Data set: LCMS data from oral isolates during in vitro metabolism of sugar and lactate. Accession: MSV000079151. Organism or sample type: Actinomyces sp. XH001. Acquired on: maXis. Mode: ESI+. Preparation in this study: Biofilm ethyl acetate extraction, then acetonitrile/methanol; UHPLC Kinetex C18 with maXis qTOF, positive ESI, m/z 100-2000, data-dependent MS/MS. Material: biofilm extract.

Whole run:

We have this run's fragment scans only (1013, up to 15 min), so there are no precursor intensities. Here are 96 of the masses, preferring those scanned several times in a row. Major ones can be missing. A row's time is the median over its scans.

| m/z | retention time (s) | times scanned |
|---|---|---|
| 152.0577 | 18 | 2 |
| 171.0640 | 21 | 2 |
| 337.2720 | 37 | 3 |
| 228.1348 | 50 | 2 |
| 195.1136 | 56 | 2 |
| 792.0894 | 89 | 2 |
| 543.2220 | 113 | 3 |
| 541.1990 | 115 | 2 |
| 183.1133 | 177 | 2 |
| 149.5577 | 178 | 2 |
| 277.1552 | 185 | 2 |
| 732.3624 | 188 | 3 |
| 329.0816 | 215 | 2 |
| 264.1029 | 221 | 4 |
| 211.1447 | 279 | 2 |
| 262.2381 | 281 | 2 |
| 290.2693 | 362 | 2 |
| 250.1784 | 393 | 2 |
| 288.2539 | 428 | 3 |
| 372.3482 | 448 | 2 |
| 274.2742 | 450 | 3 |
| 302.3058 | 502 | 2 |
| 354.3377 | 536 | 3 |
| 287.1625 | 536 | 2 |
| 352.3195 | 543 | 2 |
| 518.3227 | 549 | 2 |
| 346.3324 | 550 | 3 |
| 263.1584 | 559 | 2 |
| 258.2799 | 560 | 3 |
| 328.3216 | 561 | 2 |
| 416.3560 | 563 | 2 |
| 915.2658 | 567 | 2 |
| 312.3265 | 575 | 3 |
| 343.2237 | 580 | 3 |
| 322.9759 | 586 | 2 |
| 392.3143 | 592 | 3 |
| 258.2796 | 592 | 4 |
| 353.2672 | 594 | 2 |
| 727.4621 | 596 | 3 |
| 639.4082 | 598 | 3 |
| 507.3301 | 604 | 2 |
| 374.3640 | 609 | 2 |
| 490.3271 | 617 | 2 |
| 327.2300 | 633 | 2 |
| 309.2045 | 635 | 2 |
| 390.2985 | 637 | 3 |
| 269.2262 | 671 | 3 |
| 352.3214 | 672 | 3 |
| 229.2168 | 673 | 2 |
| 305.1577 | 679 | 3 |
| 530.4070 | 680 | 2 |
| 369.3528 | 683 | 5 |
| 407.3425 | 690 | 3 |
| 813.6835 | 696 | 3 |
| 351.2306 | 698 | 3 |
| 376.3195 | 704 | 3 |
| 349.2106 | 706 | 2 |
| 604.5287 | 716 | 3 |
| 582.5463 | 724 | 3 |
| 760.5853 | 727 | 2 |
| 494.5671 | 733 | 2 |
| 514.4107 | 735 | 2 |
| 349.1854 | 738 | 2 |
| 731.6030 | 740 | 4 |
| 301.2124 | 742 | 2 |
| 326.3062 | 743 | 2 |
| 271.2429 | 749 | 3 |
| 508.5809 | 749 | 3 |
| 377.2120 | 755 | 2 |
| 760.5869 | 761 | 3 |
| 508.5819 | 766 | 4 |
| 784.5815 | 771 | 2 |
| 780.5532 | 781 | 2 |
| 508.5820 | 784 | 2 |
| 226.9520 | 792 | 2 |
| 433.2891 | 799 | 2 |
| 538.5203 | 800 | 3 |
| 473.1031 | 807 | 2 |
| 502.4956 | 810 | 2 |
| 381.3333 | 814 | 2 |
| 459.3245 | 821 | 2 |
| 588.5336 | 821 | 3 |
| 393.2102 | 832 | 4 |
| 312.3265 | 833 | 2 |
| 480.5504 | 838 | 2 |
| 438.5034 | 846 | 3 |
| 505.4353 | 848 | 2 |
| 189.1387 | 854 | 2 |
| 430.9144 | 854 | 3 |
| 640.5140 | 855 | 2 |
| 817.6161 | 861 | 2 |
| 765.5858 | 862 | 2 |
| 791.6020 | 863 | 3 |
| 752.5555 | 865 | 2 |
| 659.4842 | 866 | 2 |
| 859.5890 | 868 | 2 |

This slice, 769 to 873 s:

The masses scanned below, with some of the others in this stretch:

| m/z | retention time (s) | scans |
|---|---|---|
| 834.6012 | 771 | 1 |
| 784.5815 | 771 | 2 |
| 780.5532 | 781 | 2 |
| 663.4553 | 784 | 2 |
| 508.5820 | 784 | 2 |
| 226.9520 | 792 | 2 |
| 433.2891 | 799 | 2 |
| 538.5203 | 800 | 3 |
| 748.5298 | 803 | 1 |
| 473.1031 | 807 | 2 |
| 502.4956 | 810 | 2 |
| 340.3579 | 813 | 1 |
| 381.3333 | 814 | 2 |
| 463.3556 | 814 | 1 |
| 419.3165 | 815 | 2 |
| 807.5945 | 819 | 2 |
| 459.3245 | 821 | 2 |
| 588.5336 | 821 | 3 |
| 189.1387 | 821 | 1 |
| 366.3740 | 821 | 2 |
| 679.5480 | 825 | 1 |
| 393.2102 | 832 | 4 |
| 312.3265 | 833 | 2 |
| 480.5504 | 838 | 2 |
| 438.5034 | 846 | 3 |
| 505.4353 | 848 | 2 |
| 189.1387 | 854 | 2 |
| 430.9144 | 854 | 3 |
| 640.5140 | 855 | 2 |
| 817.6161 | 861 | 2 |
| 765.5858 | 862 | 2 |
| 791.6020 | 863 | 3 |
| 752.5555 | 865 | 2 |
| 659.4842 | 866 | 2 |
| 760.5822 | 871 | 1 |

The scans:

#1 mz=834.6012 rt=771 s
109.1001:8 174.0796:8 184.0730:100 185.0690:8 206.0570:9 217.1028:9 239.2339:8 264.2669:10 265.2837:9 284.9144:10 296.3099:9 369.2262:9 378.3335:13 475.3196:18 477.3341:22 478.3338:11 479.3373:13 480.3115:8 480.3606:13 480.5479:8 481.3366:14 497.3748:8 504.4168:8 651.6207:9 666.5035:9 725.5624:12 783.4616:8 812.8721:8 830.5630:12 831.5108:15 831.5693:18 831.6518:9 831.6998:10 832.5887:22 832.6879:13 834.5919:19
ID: Lipid: PC 40:6 (C48H84NO8P, [M+H]+).
Peak formulas, by exact mass: 109.1001 C8H13+; 184.0730 C5H15NO4P+; 206.0570 C7H13NO4P+; 217.1028 C17H13+; 239.2339 C16H31O+; 264.2669 C18H34N+; 378.3335 C24H44NO2+; 475.3196 C25H48O6P+; 477.3341 C25H50O6P+; 480.3115 C23H47NO7P+; 480.3606 C28H51NO3P+; 480.5479 C33H70N+; 497.3748 C29H54O4P+; 834.5919 C48H85NO8P+ (precursor)

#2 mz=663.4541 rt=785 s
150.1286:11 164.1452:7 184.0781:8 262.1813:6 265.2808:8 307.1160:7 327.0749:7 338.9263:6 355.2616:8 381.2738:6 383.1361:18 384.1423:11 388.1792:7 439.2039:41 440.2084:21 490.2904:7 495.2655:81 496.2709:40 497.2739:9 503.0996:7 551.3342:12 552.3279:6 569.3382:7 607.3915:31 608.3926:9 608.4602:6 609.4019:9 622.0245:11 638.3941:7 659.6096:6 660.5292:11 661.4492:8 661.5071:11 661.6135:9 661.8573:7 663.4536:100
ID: Likely formula C42H63O4P ([M+H]+, ion C42H64O4P+). (p = 0.82).
Possible structures for C42H63O4P [M+H]+ (probability): Tris(2,4-di-tert-butylphenyl)phosphate, CC(C)(C)c1ccc(OP(=O)(Oc2ccc(C(C)(C)C)cc2C(C)(C)C)Oc2ccc(C(C)(C)C)cc2C(C)(C)C)c(C(C)(C)C)c1 0.31; not listed 0.69
Peak formulas, by exact mass: 327.0749 C18H16O4P+; 383.1361 C22H24O4P+; 439.2039 C26H32O4P+; 495.2655 C30H40O4P+ (C12H24 lost); 607.3915 C38H56O4P+ (C4H8 lost); 609.4019 C38H58O4P+ (C4H6 lost); 663.4536 C42H64O4P+ (precursor)

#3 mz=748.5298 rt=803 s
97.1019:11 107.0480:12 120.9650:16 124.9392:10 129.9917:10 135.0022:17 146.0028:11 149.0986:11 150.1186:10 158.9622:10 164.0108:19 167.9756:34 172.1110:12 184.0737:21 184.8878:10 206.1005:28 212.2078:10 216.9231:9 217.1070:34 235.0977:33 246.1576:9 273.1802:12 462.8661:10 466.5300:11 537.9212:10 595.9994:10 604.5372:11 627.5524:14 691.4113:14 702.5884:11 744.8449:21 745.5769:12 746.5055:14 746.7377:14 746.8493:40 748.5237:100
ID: Formula only (level 4): ion C43H75NO7P+; adduct uncertain.
Peak formulas, by exact mass: 97.1019 C7H13+; 107.0480 C7H7O+; 172.1110 C12H14N+; 235.0977 C13H15O4+; 466.5300 C32H68N+; 604.5372 C42H70NO+ (CH5O6P lost); 748.5237 C43H75NO7P+ (precursor)

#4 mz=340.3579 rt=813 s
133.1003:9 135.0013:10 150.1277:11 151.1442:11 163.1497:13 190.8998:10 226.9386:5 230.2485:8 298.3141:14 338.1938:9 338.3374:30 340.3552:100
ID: Ion formula C22H46NO+; adduct and structure open. This scan alone may not settle the call.

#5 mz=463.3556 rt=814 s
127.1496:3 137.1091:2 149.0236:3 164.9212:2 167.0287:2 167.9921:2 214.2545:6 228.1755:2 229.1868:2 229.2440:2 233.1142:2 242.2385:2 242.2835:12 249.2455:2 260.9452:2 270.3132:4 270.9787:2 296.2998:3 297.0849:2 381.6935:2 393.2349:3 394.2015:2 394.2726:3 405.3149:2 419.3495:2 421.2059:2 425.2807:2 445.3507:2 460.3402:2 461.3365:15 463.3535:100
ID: Low-mass fragments fit 127.1496 C9H19+. Ranked ion formulas (unconfirmed): C27H47N2O4+ 0.15.

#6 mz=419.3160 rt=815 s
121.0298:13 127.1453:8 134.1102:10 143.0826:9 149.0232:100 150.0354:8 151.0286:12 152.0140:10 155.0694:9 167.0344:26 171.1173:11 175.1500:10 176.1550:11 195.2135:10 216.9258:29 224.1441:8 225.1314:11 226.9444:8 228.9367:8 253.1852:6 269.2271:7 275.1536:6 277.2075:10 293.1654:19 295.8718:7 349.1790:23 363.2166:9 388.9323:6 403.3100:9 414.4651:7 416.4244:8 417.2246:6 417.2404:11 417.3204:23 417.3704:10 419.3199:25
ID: Ion formula probably C26H43O4+. (p = 0.58).
Possible structures for C26H42O4 [M+H]+ (probability): 2-octadecan-5-yloxycarbonylbenzoic acid, CCCCCCCCCCCCCC(CCCC)OC(=O)c1ccccc1C(=O)O 0.05; 2-octadecan-9-yloxycarbonylbenzoic acid, CCCCCCCCCC(CCCCCCCC)OC(=O)c1ccccc1C(=O)O 0.04; 2-octadecan-8-yloxycarbonylbenzoic acid, CCCCCCCCCCC(CCCCCCC)OC(=O)c1ccccc1C(=O)O 0.04; not listed 0.87
Peak formulas, by exact mass: 121.0298 C7H5O2+; 149.0232 C8H5O3+; 155.0694 C8H11O3+; 167.0344 C8H7O4+; 171.1173 C13H15+; 269.2271 C20H29+ (C6H14O4 lost)

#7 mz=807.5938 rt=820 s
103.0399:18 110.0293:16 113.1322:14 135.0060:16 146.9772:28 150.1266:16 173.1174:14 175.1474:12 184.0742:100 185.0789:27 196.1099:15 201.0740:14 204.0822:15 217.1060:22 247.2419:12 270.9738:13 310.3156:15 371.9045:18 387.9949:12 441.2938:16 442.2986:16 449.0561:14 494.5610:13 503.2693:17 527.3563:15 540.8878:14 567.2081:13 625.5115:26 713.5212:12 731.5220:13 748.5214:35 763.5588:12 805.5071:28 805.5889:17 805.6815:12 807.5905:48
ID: Neutral losses: C3H9N to 748.5214. Low-mass fragments fit 113.1322 C8H17+.

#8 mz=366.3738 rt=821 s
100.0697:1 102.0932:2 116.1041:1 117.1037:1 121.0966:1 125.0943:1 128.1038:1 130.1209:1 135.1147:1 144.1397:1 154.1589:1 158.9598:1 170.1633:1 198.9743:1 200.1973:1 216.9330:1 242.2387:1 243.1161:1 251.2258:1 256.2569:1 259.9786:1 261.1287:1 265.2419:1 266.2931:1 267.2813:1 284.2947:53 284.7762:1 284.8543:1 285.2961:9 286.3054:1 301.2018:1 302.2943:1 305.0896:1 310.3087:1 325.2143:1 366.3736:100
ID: Likely formula C24H47NO ([M+H]+, ion C24H48NO+). This scan alone may not settle the call. (p = 0.75).
Peak formulas, by exact mass: 284.2947 C18H38NO+ (C6H10 lost); 366.3736 C24H48NO+ (precursor)

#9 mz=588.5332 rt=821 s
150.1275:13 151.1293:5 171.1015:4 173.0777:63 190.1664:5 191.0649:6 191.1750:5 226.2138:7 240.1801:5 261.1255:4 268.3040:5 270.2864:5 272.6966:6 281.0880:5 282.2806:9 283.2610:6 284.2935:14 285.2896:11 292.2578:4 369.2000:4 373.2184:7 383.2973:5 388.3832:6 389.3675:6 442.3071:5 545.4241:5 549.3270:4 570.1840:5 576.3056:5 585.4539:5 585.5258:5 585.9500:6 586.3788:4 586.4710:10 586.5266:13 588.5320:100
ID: Ion formula probably C36H71NNaO3+. Another ion of the same compound would help confirm this.

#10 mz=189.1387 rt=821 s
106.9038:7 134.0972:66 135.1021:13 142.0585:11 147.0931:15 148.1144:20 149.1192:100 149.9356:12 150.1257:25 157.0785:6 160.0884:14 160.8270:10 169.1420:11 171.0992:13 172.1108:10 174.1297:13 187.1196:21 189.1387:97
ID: Ion formula C12H17N2+; adduct and structure open. This scan alone may not settle the call. (p = 0.97).
Peak formulas, by exact mass: 134.0972 C9H12N+ (C3H5N lost); 147.0931 C9H11N2+ (C3H6 lost); 150.1257 C10H16N+ (C2HN lost); 172.1108 C12H14N+ (NH3 lost); 189.1387 C12H17N2+ (precursor)

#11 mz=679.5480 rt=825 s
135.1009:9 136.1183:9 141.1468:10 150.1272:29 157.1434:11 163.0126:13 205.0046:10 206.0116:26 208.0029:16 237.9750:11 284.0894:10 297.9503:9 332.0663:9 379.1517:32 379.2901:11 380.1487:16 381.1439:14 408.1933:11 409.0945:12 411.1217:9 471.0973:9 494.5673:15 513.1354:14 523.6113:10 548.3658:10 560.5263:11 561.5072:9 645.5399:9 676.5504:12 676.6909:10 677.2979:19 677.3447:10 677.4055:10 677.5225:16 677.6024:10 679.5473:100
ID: Ion formula probably C39H76NaO7+. Another ion of the same compound would help confirm this. Much of the strong signal is not assigned to this ion.

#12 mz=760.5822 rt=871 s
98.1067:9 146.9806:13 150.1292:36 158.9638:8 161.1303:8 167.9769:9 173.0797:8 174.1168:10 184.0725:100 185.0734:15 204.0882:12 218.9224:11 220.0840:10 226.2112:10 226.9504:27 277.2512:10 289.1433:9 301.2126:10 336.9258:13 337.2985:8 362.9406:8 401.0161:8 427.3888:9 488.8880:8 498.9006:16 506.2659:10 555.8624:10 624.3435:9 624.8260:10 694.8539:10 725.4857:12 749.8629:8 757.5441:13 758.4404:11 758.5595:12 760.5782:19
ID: Tentatively the lipid PC 34:1 (C42H82NO8P, [M+H]+). (p = 0.58).
Peak formulas, by exact mass: 150.1292 C10H16N+; 161.1303 C12H17+; 173.0797 C8H13O4+; 184.0725 C5H15NO4P+; 204.0882 C8H14NO5+; 277.2512 C19H33O+; 301.2126 C20H29O2+; 760.5782 C42H83NO8P+ (precursor)

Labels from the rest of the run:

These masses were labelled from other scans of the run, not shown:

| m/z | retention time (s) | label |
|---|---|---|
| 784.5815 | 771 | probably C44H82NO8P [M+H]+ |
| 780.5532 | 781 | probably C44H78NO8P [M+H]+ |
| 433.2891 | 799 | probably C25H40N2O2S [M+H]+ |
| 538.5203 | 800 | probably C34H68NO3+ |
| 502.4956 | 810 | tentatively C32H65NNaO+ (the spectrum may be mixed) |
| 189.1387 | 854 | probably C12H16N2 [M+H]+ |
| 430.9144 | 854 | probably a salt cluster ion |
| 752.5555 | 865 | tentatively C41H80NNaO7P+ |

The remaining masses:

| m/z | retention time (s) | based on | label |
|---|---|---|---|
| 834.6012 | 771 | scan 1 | PC 40:6, C48H84NO8P [M+H]+ |
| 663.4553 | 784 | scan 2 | probably C42H63O4P [M+H]+ |
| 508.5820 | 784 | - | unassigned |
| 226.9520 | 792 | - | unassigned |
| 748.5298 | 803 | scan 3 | C43H75NO7P+ |
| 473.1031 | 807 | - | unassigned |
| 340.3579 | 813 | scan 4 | probably C22H46NO+ |
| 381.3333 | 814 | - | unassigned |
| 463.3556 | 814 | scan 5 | unassigned |
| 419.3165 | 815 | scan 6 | tentatively C26H43O4+ |
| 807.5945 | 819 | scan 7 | unassigned |
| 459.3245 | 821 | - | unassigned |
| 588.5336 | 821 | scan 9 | tentatively C36H71NNaO3+ |
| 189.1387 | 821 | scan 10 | probably C12H17N2+ |
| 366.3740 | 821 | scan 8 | probably C24H47NO [M+H]+ |
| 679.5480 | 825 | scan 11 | tentatively C39H76NaO7+ (the spectrum may be mixed) |
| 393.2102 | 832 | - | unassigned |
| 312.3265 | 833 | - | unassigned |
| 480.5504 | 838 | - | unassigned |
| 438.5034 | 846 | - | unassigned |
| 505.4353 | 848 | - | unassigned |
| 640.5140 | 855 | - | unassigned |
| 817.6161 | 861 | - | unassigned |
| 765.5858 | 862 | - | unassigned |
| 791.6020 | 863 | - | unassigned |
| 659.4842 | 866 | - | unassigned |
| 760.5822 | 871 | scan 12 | tentatively PC 34:1, C42H82NO8P [M+H]+ |